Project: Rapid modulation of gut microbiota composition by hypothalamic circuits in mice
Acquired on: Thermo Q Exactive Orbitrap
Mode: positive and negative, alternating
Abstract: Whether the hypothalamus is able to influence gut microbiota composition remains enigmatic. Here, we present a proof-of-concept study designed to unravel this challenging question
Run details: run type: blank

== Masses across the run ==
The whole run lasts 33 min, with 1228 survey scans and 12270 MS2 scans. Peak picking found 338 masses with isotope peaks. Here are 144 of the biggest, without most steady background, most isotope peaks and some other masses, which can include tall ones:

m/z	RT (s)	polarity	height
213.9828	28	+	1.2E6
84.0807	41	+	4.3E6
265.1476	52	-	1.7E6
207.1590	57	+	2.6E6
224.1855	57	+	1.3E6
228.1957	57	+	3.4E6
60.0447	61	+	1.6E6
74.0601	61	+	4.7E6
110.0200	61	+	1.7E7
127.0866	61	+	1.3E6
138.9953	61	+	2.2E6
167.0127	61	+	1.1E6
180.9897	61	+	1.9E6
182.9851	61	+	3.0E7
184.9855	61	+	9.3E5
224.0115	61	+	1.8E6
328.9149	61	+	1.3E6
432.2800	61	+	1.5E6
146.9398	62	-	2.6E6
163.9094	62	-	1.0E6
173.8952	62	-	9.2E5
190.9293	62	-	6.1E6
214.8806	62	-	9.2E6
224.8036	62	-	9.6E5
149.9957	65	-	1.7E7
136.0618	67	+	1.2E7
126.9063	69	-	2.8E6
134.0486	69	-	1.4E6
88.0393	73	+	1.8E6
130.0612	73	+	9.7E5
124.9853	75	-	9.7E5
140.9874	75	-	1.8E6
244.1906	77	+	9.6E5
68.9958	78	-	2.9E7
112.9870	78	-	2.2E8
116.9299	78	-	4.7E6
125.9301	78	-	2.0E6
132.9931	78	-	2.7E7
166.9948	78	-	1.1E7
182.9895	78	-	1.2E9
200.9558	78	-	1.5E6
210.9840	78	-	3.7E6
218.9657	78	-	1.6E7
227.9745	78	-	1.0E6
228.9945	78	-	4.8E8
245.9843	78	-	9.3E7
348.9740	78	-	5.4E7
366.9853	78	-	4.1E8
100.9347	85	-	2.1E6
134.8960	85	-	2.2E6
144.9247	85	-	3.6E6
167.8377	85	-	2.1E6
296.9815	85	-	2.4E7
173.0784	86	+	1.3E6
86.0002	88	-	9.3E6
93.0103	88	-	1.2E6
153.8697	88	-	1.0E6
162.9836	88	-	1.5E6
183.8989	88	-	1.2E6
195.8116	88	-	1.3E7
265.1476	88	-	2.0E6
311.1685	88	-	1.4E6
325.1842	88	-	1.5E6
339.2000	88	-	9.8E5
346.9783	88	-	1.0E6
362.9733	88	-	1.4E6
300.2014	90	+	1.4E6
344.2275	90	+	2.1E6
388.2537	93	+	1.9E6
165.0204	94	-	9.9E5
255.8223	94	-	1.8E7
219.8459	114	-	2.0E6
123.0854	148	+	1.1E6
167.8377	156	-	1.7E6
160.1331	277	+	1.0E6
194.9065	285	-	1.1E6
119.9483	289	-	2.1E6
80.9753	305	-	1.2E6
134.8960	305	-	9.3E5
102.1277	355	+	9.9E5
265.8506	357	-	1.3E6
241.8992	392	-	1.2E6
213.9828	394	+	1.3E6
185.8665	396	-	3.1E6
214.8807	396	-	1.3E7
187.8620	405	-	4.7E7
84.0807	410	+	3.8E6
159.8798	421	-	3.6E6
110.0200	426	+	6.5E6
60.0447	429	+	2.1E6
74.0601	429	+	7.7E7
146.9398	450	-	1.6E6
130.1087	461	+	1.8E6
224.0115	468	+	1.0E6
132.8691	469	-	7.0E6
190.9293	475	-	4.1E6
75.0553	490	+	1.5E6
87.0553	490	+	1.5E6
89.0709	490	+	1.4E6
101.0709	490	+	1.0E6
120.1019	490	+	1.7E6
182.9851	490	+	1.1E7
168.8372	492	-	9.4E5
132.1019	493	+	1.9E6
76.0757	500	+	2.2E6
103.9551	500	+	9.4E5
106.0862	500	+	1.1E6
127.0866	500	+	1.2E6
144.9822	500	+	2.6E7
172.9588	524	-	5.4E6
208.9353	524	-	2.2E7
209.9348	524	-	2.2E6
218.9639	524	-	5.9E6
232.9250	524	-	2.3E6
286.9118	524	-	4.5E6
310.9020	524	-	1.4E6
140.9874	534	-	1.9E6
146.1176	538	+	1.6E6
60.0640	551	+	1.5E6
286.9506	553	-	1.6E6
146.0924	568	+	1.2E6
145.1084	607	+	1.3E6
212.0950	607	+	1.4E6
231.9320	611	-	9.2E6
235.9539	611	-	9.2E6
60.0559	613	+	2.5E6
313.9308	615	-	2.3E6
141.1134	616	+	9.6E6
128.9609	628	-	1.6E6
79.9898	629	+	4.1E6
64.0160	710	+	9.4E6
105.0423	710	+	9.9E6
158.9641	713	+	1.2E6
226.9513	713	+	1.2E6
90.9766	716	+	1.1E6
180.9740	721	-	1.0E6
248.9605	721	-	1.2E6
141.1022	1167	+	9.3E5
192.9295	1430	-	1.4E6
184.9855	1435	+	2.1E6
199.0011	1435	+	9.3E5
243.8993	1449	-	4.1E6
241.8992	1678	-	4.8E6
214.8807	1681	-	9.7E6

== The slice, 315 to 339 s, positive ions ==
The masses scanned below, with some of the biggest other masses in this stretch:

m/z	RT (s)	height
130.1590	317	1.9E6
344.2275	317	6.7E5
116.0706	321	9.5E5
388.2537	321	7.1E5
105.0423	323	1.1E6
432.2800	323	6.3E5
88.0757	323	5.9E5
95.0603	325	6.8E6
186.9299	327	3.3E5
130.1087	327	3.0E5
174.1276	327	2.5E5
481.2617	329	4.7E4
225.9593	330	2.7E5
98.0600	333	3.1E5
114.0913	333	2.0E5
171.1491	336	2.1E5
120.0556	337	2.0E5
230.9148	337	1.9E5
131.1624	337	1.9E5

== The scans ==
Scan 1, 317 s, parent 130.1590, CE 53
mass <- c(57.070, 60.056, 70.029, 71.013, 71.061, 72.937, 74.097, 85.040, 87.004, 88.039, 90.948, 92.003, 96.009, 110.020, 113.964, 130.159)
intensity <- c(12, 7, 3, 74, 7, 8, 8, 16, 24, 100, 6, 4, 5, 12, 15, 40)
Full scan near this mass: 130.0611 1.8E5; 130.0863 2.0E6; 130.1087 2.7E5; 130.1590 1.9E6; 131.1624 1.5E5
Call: Composition C8H20N+; not identified further. Some main peaks are unassigned, so the spectrum may be mixed. The spectrum may be mixed.

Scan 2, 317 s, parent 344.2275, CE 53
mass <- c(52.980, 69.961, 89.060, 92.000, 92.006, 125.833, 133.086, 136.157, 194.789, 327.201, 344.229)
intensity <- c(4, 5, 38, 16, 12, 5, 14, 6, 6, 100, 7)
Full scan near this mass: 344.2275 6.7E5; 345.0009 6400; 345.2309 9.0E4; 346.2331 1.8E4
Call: Likely heptaethylene glycol, OCCOCCOCCOCCOCCOCCOCCO or a close isomer (C14H30O8, [M+NH4]+).
Assigned peaks: 89.060: C4H9O2+ | 133.086: C6H13O3+ | 327.201: C14H31O8+ | 344.229: precursor
Possible structures for C14H30O8 [M+NH4]+ (probability): heptaethylene glycol, OCCOCCOCCOCCOCCOCCOCCO 0.45 | other 0.55

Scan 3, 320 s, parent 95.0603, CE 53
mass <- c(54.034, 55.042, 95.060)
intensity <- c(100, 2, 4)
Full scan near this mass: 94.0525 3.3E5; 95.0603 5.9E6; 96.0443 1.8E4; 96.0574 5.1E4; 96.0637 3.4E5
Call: Composition C5H7N2+; not identified further.
Assigned peaks: 54.034: C3H4N+ | 95.060: precursor

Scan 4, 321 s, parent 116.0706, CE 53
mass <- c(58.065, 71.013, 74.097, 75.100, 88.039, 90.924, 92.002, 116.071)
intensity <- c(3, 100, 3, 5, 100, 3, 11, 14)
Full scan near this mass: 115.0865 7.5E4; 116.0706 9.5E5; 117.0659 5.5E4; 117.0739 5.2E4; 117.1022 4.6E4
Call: Ion C5H10NO2+, likely [M+H]+ of C5H9NO2; structure open.
Assigned peaks: 71.013: C3H3O2+ | 88.039: C3H6NO2+ | 116.071: precursor
Possible structures for C5H9NO2 [M+H]+ (probability): 3-ethoxyprop-2-enamide, CCOC=CC(N)=O 0.10 | other 0.90

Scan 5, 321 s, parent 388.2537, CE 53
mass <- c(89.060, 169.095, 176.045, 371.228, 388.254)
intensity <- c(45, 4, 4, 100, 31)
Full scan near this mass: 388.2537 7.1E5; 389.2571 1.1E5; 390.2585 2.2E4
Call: [M+NH4]+ of C16H34O9; best candidate, uncertain: Octaethylene glycol, OCCOCCOCCOCCOCCOCCOCCOCCO.
Assigned peaks: 89.060: C4H9O2+ | 371.228: C16H35O9+ | 388.254: precursor
Possible structures for C16H34O9 [M+NH4]+ (probability): Octaethylene glycol, OCCOCCOCCOCCOCCOCCOCCOCCO 0.65 | other 0.35

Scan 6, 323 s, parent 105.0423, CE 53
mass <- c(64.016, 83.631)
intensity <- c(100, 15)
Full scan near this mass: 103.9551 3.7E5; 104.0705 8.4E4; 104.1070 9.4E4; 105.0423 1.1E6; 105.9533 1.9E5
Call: Composition C4H6N2Na+; not identified further. Another ion of the same compound would help confirm this.
Assigned peaks: 64.016: C2H3NNa+

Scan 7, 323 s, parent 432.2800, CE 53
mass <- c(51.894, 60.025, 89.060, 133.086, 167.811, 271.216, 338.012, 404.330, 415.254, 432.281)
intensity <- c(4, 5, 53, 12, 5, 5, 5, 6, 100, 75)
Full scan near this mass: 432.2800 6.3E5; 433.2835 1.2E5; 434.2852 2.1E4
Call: [M+NH4]+ of C18H38O10: Nonaethylene glycol, OCCOCCOCCOCCOCCOCCOCCOCCOCCO, or an isomer much like it. Class: Organooxygen compounds.
Assigned peaks: 89.060: C4H9O2+ | 133.086: C6H13O3+ | 415.254: C18H39O10+ | 432.281: precursor
Possible structures for C18H38O10 [M+NH4]+ (probability): Nonaethylene glycol, OCCOCCOCCOCCOCCOCCOCCOCCOCCO 0.49 | other 0.51

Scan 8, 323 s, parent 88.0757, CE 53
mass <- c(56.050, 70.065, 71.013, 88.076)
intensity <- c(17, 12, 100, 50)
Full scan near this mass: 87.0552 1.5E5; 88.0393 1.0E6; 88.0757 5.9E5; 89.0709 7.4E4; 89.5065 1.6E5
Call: Ion C4H10NO+, likely [M+H]+ of C4H9NO; structure open. Some main peaks are unassigned, so the spectrum may be mixed. The spectrum may be mixed.

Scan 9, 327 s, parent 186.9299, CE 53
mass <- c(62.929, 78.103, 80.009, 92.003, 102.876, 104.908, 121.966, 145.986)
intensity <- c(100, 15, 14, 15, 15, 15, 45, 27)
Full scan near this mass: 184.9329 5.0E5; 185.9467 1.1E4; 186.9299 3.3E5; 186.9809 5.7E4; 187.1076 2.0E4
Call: Reads as inorganic or metal-containing ion.

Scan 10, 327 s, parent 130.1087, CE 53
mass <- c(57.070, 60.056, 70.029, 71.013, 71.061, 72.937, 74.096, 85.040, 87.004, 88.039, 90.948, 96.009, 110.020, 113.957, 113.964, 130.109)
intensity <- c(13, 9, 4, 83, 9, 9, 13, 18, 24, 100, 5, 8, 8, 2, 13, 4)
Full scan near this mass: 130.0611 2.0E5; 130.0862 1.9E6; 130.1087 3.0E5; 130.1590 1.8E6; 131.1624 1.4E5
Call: Ion C4H12N5+, likely [M+H]+ of C4H11N5; structure open. Some main peaks are unassigned, so the spectrum may be mixed. The spectrum may be mixed.

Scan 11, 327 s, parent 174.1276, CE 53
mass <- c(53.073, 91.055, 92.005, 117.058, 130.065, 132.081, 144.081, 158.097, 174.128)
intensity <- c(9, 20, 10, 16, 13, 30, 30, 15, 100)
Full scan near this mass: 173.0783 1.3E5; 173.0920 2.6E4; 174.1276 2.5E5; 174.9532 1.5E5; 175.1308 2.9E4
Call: Ion C12H16N+, likely [M+H]+ of C12H15N; structure open.
Assigned peaks: 91.055: C7H7+ | 117.058: C8H7N+• | 130.065: C9H8N+ | 132.081: C9H10N+ | 144.081: C10H10N+ | 158.097: C11H12N+ | 174.128: precursor

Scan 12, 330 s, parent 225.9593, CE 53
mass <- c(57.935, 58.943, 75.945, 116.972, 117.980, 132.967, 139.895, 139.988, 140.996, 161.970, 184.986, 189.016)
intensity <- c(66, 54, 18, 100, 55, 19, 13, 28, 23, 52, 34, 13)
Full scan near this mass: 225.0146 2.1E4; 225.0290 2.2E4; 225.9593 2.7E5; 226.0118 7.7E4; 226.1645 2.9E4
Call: Reads as inorganic or metal-containing ion.

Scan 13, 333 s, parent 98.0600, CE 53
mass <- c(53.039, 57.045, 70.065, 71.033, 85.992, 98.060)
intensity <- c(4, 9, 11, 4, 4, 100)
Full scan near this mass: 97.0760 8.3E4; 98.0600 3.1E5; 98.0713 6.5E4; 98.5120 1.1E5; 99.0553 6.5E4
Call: Composition C5H8NO+; not identified further.

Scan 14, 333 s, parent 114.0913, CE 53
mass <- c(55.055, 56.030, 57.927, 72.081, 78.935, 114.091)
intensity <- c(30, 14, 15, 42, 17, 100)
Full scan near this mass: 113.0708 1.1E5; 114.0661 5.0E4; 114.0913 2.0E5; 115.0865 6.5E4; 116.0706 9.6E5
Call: Composition C6H12NO+; not identified further.
Assigned peaks: 55.055: C4H7+ | 72.081: C4H10N+ | 114.091: precursor
Possible structures for C6H11NO [M+H]+ (probability): 1-(2,3-dimethylaziridin-1-yl)ethanone, CC(=O)N1C(C)C1C 0.34 | N-acetylpyrrolidine, CC(=O)N1CCCC1 0.22 | other 0.44

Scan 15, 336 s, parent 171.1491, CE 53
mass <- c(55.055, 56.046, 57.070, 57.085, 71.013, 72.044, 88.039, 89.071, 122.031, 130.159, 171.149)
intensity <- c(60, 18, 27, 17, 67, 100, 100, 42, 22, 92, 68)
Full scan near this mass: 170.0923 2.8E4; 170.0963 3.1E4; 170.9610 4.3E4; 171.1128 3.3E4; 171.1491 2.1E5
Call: Best ion formula, uncertain: C9H19N2O+. The call may need more than this one scan. Some main peaks are unassigned, so the spectrum may be mixed.

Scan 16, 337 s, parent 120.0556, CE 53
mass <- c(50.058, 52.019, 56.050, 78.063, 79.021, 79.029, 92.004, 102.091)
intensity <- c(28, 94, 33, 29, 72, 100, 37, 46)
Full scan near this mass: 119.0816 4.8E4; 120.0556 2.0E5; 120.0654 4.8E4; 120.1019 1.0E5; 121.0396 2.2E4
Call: Composition C6H6N3+; not identified further.

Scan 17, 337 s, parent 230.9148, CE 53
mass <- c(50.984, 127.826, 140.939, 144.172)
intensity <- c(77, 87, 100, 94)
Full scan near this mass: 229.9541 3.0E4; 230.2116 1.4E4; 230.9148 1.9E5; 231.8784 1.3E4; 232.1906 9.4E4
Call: Reads as inorganic or metal-containing ion.

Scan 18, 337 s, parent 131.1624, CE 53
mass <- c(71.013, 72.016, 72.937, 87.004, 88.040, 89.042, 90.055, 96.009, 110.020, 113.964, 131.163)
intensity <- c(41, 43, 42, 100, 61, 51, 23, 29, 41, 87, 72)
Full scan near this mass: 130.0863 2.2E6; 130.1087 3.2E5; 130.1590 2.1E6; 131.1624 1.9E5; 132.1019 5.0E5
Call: Best ion formula, uncertain: C8H20N+. The selected precursor is its M+1 isotope peak. The spectrum may be mixed.

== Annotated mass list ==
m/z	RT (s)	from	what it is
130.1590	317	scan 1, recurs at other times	probably C8H20N+ (the spectrum may be mixed) (perhaps background, or a peak's tail)
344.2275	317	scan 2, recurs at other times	likely heptaethylene glycol or an isomer, C14H30O8 [M+NH4]+, usually a lab contaminant (perhaps background, or a peak's tail)
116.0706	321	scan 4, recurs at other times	probably C5H9NO2 [M+H]+ (perhaps background, or a peak's tail)
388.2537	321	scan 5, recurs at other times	tentatively Octaethylene glycol, C16H34O9 [M+NH4]+, usually a lab contaminant (perhaps background, or a peak's tail)
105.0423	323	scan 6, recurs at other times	probably C4H6N2Na+ (perhaps background, or a peak's tail)
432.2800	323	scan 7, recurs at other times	Nonaethylene glycol or an isomer, C18H38O10 [M+NH4]+, usually a lab contaminant (perhaps background, or a peak's tail)
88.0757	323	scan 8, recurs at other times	probably C4H9NO [M+H]+ (the spectrum may be mixed) (perhaps background, or a peak's tail)
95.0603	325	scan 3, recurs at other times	C5H7N2+ (perhaps background, or a peak's tail)
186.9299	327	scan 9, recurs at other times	probably an inorganic or metal-containing ion (perhaps background, or a peak's tail)
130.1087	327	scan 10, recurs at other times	probably C4H11N5 [M+H]+ (the spectrum may be mixed) (perhaps background, or a peak's tail)
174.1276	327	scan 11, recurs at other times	probably C12H15N [M+H]+ (perhaps background, or a peak's tail)
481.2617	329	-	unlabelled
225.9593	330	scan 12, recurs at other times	probably an inorganic or metal-containing ion (perhaps background, or a peak's tail)
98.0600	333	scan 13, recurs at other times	probably C5H8NO+ (perhaps background, or a peak's tail)
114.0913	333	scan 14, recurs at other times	C6H12NO+ (perhaps background, or a peak's tail)
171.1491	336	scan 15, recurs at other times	tentatively C9H19N2O+ (the spectrum may be mixed) (perhaps background, or a peak's tail)
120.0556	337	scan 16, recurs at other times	probably C6H6N3+ (perhaps background, or a peak's tail)
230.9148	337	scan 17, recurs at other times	probably an inorganic or metal-containing ion (perhaps background, or a peak's tail)
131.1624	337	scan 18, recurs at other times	perhaps an isotope peak of C8H20N+ (perhaps background, or a peak's tail)